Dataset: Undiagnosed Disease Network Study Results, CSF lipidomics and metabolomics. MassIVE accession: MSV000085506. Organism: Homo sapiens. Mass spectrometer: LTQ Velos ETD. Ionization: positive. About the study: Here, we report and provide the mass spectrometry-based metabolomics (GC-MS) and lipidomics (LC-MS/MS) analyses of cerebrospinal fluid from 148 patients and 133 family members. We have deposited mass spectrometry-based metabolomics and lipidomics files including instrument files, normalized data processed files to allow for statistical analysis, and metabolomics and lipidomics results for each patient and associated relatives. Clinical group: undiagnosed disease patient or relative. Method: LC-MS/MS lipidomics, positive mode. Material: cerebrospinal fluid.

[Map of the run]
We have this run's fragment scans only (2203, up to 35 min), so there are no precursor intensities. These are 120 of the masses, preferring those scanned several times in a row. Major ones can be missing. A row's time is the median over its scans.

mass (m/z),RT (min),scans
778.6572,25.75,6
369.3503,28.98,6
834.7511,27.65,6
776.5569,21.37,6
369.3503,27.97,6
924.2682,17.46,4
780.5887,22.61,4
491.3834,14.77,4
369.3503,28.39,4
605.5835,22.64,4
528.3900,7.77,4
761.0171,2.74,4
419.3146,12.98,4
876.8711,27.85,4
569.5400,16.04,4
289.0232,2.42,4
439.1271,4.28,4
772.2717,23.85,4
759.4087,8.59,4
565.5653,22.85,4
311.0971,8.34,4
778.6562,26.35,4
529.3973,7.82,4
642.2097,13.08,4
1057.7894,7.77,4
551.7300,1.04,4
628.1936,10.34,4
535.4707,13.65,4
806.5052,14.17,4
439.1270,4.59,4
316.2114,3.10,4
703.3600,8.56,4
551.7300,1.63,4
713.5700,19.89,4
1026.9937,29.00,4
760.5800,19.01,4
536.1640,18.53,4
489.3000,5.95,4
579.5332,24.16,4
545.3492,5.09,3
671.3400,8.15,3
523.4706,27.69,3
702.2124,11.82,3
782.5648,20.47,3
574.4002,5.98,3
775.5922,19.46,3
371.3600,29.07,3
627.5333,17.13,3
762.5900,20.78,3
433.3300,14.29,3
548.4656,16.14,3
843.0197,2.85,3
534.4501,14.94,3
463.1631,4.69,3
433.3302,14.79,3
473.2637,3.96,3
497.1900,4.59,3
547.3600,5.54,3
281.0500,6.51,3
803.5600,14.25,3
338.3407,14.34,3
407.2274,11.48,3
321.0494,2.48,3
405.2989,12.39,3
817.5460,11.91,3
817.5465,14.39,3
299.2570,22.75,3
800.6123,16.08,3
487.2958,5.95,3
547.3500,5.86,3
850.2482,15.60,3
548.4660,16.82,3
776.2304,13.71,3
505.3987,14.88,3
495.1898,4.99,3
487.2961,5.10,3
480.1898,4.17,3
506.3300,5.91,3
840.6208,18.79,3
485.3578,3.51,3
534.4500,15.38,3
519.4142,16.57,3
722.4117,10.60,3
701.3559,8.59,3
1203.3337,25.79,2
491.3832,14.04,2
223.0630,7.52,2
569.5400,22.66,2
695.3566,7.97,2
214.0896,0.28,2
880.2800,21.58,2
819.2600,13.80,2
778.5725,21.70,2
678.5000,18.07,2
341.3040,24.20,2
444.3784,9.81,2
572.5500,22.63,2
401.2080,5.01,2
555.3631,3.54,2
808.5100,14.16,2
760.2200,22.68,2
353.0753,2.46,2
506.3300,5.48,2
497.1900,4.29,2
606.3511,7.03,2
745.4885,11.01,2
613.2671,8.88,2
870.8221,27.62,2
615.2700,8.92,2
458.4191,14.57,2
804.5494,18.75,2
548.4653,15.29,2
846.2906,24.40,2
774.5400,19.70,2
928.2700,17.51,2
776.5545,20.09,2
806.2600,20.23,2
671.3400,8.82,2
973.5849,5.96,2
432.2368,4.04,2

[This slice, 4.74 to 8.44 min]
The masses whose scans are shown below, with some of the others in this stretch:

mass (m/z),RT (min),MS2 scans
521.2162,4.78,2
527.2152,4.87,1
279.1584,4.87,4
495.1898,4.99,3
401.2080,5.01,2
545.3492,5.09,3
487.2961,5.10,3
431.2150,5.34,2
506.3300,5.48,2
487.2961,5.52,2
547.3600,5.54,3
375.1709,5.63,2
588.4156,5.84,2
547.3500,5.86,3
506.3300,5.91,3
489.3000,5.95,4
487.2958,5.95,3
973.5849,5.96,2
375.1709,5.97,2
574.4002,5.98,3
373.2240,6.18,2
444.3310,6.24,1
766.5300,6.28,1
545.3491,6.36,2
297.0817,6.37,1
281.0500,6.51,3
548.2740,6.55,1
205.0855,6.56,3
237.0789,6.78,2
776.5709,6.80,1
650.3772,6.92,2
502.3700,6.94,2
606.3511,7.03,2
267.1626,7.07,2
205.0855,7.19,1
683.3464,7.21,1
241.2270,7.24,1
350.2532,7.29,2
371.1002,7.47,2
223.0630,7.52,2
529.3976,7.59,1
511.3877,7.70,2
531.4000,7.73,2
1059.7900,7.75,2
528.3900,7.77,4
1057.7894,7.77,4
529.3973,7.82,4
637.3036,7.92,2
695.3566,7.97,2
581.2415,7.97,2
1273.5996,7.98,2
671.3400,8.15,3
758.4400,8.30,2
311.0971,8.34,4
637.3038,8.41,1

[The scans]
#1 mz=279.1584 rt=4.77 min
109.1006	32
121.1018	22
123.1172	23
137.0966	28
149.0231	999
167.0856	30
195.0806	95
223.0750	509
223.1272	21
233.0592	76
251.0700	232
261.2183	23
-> Ion C16H23O4+, likely [M+H]+ of C16H22O4; structure open. (p = 0.90). Class: Benzene and substituted derivatives.
Assigned peaks: m/z 149.0231 C8H5O3+; m/z 195.0806 C14H11O+

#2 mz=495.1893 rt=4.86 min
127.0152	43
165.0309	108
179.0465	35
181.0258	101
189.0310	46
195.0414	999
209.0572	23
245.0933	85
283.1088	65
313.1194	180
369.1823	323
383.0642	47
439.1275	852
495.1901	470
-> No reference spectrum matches. Formula candidates: C21H37O9P2+, score 0.85. The first would be C21H36O9P2 as [M+H]+. If C21H37O9P2+: fragment formulas: 439.1275 C17H29O9P2+, 383.0642 C13H21O9P2+, 369.1823 C19H30O5P+, 313.1194 C15H22O5P+, 283.1088 C14H20O4P+, 245.0933 C11H18O4P+, 195.0414 C6H12O5P+, 189.0310 C7H10O4P+, 181.0258 C5H10O5P+, 165.0309 C5H10O4P+, 127.0152 C2H8O4P+. Mass differences fit C4H8 to 439.1275.

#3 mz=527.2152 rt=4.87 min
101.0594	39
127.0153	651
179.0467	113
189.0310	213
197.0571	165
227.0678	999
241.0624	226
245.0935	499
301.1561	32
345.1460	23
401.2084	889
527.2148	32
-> Ion C22H41O10P2+, likely [M+H]+ of C22H40O10P2; structure open. (p = 0.81).
Possible structures for C22H40O10P2 [M+H]+ (probability): COP(=O)(OC)OCC(CO)(CO)COP(=O)(OC)Oc1ccc(C(C)(C)C)cc1C(C)(C)C (in silico) 14%; other 86%
Assigned peaks: m/z 127.0153 C2H8O4P+; m/z 179.0467 C6H12O4P+; m/z 189.0310 C7H10O4P+; m/z 197.0571 C6H14O5P+; m/z 227.0678 C7H16O6P+; m/z 241.0624 C11H14O4P+; m/z 245.0935 C11H18O4P+; m/z 401.2084 C20H34O6P+; m/z 527.2148 C22H41O10P2+ precursor

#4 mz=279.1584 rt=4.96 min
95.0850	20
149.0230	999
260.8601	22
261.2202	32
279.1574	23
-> [M+H]+ of C16H22O4; a weak lead is Dibutyl phthalate, CCCCOC(=O)c1ccccc1C(=O)OCCCC or something close to it. (p = 0.51). Class: Benzene and substituted derivatives.
Assigned peaks: m/z 149.0230 C8H5O3+; m/z 279.1574 C16H23O4+ precursor

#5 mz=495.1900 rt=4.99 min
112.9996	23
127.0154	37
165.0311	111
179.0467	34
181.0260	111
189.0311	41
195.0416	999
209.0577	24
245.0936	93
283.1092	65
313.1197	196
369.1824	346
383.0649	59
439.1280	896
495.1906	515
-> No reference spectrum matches. Formula candidates: C21H37O9P2+, score 0.81. The first would be C21H36O9P2 as [M+H]+. If C21H37O9P2+: fragments: 439.1280 C17H29O9P2+, 383.0649 C13H21O9P2+, 369.1824 C19H30O5P+, 313.1197 C15H22O5P+, 283.1092 C14H20O4P+, 245.0936 C11H18O4P+, 195.0416 C6H12O5P+, 189.0311 C7H10O4P+, 181.0260 C5H10O5P+, 165.0311 C5H10O4P+. Mass differences fit C4H8 to 439.1280.

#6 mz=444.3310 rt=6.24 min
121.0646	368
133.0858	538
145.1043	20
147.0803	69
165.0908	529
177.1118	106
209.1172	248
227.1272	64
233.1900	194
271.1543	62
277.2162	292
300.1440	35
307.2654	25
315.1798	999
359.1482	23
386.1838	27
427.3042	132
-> Likely CC(C)(C)CC(C)(C)c1ccc(OCCOCCOCCOCCOCCO)cc1 (C24H42O6, [M+NH4]+). (p = 0.71). Class: Benzene and substituted derivatives.
Possible structures for C24H42O6 [M+NH4]+ (probability): CC(C)(C)CC(C)(C)c1ccc(OCCOCCOCCOCCOCCO)cc1 71%; CCCCCC(C)(C)c1ccc(OCCOCCOCCOCCOCCO)cc1 4%; other 25%
Assigned peaks: m/z 121.0646 C8H9O+; m/z 147.0803 C10H11O+; m/z 165.0908 C10H13O2+; m/z 209.1172 C12H17O3+; m/z 227.1272 C12H19O4+; m/z 233.1900 C16H25O+; m/z 271.1543 C14H23O5+; m/z 315.1798 C16H27O6+; m/z 427.3042 C24H43O6+ (loss of NH3)

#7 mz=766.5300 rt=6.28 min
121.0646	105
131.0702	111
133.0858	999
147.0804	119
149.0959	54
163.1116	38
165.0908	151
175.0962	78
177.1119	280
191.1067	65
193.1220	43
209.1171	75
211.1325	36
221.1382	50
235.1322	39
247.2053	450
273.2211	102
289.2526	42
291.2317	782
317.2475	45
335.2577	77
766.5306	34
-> [M+NH4]+ of C39H72O13; a weak lead is CCCCCCCCCc1ccc(OCCOCCOCCOCCOCCOCCOCCOCCOCCOCCOCCOCCO)cc1 or something close to it. (p = 0.53).
Possible structures for C39H72O13 [M+NH4]+ (probability): CCCCCCCCCc1ccc(OCCOCCOCCOCCOCCOCCOCCOCCOCCOCCOCCOCCO)cc1 36%; CCC(C)CCC(CC)c1ccc(OCCOCCOCCOCCOCCOCCOCCOCCOCCOCCOCCOCCO)cc1 4%; CCCCCCC(C)(C)c1ccc(OCCOCCOCCOCCOCCOCCOCCOCCOCCOCCOCCOCCO)cc1 3%; other 57%
Assigned peaks: m/z 121.0646 C8H9O+; m/z 131.0702 C6H11O3+; m/z 133.0858 C6H13O3+; m/z 147.0804 C10H11O+; m/z 149.0959 C10H13O+; m/z 165.0908 C10H13O2+; m/z 175.0962 C8H15O4+; m/z 177.1119 C8H17O4+; m/z 191.1067 C12H15O2+; m/z 193.1220 C12H17O2+; m/z 209.1171 C12H17O3+; m/z 221.1382 C10H21O5+; m/z 247.2053 C17H27O+; m/z 273.2211 C19H29O+; m/z 289.2526 C20H33O+; m/z 291.2317 C19H31O2+; m/z 317.2475 C21H33O2+; m/z 335.2577 C21H35O3+; m/z 766.5306 C39H76NO13+ precursor

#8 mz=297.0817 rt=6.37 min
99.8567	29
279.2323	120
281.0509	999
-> Reads as siloxane background ion. This scan alone may not settle the call. (p = 0.93)

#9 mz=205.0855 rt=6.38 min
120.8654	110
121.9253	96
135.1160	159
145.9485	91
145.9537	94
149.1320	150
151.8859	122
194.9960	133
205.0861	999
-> Ion formula probably C12H13O3+. This scan alone may not settle the call.

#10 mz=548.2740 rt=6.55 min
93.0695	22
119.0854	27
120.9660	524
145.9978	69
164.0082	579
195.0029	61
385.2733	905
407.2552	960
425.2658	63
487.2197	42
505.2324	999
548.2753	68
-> A weak lead: LPE 22:6, C27H44NO7P, [M+Na]+. (p = 0.66).
Assigned peaks: m/z 145.9978 C2H6NNaO3P+; m/z 164.0082 C2H8NNaO4P+; m/z 195.0029 C3H9NaO6P+; m/z 385.2733 C25H37O3+; m/z 487.2197 C25H37NaO6P+ (loss of C2H7NO); m/z 505.2324 C25H39NaO7P+ (loss of C2H5N); m/z 548.2753 C27H44NNaO7P+ precursor

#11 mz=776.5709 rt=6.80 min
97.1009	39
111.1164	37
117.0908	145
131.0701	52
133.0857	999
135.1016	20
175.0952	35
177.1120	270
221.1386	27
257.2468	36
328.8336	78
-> [M+NH4]+ of C38H78O14; a weak lead is CCCCCCCCCCCCOCCOCCOCCOCCOCCOCCOCCOCCOCCOCCOCCOCCOCCO or something close to it. (p = 0.57). Class: Organooxygen compounds.
Assigned peaks: m/z 117.0908 C6H13O2+; m/z 131.0701 C6H11O3+; m/z 133.0857 C6H13O3+; m/z 177.1120 C8H17O4+

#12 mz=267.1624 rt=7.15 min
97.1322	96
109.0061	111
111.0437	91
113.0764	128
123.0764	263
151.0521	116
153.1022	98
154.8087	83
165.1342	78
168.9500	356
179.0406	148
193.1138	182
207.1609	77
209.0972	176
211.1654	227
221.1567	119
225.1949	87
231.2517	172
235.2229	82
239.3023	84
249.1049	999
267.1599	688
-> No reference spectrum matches. No formula scored well. Mass differences fit CH2O2 to 221.1567.

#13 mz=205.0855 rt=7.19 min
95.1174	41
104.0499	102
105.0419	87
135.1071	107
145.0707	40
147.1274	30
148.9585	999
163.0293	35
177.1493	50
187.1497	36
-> Ion formula probably C12H13O3+. This scan alone may not settle the call. Much of the strong signal is not assigned to this ion.

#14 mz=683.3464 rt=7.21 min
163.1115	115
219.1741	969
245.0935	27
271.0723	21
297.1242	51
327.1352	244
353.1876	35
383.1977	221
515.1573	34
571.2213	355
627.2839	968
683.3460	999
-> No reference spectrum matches. No formula scored well. Mass differences fit C4H8 to 627.2839. Small ions: 163.1115 C11H15O+.

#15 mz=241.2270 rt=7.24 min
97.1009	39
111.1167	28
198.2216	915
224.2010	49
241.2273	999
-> Ion C14H29N2O+, likely [M+H]+ of C14H28N2O; structure open. (p = 0.78).
Possible structures for C14H28N2O [M+H]+ (probability): 1,3-diazacyclohexadecan-2-one, O=C1NCCCCCCCCCCCCCN1 19%; other 81%
Assigned peaks: m/z 97.1009 C7H13+; m/z 198.2216 C13H28N+ (loss of HNCO); m/z 224.2010 C14H26NO+ (loss of NH3); m/z 241.2273 C14H29N2O+ precursor

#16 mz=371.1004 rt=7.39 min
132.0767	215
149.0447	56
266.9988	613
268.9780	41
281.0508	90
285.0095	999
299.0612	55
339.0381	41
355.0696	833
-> Reads as siloxane background ion. (p = 0.95)

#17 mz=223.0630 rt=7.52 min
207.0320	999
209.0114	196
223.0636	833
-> Reads as siloxane background ion. This scan alone may not settle the call. (p = 0.93)

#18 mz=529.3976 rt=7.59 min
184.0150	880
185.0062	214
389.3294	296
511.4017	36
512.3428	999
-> Ion formula probably C32H53N2O4+. This scan alone may not settle the call. Much of the strong signal is not assigned to this ion.

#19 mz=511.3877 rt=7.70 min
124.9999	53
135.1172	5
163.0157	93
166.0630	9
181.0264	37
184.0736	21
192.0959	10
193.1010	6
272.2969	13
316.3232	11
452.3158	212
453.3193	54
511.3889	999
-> Ion formula probably C32H51N2O3+. Another ion of the same compound would help confirm this.

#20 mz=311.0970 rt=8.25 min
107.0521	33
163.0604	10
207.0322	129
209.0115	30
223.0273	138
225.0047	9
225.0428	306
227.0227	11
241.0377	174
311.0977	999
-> Reads as siloxane background ion. (p = 0.95)

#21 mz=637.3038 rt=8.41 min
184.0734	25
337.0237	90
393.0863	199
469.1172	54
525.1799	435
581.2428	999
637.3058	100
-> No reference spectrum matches. Formula candidates: C29H49O15+, score 0.75. The first would be C29H48O15 as [M+H]+. If C29H49O15+: assigned ions: 581.2428 C25H41O15+, 525.1799 C21H33O15+, 469.1172 C17H25O15+, 393.0863 C11H21O15+. Mass differences fit C4H8 to 581.2428.

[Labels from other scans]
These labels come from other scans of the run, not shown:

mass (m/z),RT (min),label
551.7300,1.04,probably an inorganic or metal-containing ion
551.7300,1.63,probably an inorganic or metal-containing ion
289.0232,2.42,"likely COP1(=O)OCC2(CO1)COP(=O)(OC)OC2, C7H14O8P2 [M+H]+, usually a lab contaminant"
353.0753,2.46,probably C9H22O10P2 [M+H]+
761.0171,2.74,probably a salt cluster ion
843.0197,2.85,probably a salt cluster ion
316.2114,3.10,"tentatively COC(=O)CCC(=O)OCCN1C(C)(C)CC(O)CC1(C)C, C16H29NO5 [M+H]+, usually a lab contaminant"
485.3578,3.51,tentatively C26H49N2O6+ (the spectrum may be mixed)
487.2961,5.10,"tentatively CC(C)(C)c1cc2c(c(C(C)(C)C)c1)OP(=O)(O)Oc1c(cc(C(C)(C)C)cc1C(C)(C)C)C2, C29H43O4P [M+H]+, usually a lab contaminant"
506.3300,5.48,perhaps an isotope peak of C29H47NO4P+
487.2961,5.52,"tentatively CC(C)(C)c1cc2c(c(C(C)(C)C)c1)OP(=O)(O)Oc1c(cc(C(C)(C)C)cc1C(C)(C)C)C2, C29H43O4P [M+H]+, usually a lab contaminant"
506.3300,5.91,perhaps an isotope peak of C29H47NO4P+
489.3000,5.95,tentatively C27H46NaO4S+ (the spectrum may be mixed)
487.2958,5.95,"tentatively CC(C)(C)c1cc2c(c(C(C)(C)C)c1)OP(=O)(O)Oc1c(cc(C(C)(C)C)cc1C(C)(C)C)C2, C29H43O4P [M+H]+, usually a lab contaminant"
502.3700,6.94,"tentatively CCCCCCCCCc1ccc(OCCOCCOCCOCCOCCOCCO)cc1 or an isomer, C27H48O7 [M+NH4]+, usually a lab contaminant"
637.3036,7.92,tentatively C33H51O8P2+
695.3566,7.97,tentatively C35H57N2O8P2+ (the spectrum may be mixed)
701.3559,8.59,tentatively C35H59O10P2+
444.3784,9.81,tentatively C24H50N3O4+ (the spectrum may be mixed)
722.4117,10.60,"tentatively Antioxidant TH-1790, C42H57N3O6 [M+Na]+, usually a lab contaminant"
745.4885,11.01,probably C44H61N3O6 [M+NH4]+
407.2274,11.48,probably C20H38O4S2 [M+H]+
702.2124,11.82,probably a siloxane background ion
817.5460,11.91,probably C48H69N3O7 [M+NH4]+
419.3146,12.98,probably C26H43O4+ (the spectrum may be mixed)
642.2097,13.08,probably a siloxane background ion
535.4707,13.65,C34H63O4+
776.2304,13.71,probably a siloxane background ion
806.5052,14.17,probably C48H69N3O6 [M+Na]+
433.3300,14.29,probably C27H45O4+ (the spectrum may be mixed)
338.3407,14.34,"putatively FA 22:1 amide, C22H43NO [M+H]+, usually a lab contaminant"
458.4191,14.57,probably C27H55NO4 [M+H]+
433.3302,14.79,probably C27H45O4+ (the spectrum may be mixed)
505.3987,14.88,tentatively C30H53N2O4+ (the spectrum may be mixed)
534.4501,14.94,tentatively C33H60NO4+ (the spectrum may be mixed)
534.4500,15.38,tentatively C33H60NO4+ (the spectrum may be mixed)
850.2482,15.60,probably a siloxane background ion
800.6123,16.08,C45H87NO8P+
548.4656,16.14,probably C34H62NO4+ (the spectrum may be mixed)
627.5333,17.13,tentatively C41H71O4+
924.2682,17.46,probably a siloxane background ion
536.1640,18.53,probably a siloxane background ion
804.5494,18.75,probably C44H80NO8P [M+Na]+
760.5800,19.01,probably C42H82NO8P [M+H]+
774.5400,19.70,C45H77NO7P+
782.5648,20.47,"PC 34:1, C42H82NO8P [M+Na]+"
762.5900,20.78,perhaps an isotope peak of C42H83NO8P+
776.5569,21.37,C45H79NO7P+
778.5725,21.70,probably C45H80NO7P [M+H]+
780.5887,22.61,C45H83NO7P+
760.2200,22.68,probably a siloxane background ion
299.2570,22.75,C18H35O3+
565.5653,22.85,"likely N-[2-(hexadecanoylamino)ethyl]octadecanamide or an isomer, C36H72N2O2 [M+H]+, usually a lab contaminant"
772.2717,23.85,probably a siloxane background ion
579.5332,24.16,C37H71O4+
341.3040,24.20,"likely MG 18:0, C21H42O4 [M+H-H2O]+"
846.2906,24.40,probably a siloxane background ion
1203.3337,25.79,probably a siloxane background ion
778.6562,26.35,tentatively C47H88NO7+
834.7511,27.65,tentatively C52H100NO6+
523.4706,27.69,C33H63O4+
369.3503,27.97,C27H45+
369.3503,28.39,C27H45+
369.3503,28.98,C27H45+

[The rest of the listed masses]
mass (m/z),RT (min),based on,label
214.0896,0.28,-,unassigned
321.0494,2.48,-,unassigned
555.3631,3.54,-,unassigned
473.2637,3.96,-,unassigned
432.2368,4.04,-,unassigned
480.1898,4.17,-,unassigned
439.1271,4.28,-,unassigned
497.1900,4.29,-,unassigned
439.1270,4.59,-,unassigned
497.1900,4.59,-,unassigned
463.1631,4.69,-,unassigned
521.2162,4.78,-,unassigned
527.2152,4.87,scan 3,probably C22H40O10P2 [M+H]+
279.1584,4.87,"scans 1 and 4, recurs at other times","tentatively Dibutyl phthalate or an isomer, C16H22O4 [M+H]+, usually a lab contaminant (perhaps background, or a peak's tail)"
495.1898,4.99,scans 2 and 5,unassigned
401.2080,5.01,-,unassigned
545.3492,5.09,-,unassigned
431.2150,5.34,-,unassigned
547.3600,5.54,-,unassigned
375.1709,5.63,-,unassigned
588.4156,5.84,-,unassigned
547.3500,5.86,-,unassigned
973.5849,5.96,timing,"probably [2M+H]+ of the molecule that gives 487.2958 (C29H43O4P), usually a lab contaminant"
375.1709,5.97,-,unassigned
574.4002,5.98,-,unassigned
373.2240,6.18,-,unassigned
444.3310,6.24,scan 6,"likely CC(C)(C)CC(C)(C)c1ccc(OCCOCCOCCOCCOCCO)cc1, C24H42O6 [M+NH4]+, usually a lab contaminant"
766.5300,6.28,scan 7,"tentatively CCCCCCCCCc1ccc(OCCOCCOCCOCCOCCOCCOCCOCCOCCOCCOCCOCCO)cc1 or an isomer, C39H72O13 [M+NH4]+, usually a lab contaminant"
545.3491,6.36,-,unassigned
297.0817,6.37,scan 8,probably a siloxane background ion
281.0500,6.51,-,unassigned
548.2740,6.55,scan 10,"tentatively LPE 22:6, C27H44NO7P [M+Na]+"
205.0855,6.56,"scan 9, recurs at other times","tentatively C12H13O3+ (perhaps background, or a peak's tail)"
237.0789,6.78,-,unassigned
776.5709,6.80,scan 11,"tentatively CCCCCCCCCCCCOCCOCCOCCOCCOCCOCCOCCOCCOCCOCCOCCOCCOCCO or an isomer, C38H78O14 [M+NH4]+, usually a lab contaminant"
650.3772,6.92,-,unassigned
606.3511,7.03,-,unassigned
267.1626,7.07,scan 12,unassigned
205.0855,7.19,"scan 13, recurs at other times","tentatively C12H13O3+ (the spectrum may be mixed) (perhaps background, or a peak's tail)"
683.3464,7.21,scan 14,unassigned
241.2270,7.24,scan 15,probably C14H28N2O [M+H]+
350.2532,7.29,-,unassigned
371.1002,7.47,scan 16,probably a siloxane background ion
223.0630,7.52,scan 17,probably a siloxane background ion
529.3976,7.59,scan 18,tentatively C32H53N2O4+ (the spectrum may be mixed)
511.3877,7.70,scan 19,tentatively C32H51N2O3+
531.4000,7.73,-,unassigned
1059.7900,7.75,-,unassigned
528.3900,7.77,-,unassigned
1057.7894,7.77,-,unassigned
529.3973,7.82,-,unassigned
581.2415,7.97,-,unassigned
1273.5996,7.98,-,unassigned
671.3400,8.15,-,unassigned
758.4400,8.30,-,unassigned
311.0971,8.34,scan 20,probably a siloxane background ion
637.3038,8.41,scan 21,unassigned
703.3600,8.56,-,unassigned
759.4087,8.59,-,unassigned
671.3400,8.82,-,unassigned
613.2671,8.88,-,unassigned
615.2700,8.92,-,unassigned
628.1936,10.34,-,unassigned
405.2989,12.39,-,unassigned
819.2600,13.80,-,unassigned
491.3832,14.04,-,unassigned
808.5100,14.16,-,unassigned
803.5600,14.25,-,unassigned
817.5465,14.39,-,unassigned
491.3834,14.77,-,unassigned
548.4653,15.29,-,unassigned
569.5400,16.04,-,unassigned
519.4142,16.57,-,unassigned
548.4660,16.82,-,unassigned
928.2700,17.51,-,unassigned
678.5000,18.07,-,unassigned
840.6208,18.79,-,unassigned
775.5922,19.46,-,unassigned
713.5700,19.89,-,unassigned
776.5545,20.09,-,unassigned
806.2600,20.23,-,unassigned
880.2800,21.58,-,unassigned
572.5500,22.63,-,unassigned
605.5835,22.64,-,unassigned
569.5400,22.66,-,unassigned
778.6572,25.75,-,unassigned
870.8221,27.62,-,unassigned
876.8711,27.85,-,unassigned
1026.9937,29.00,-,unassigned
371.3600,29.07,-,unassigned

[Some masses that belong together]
- At 5.95 min, 2 masses probably come from one molecule, tentatively CC(C)(C)c1cc2c(c(C(C)(C)C)c1)OP(=O)(O)Oc1c(cc(C(C)(C)C)cc1C(C)(C)C)C2 (C29H43O4P), usually a lab contaminant: 487.2958 [M+H]+ and 973.5849 [2M+H]+.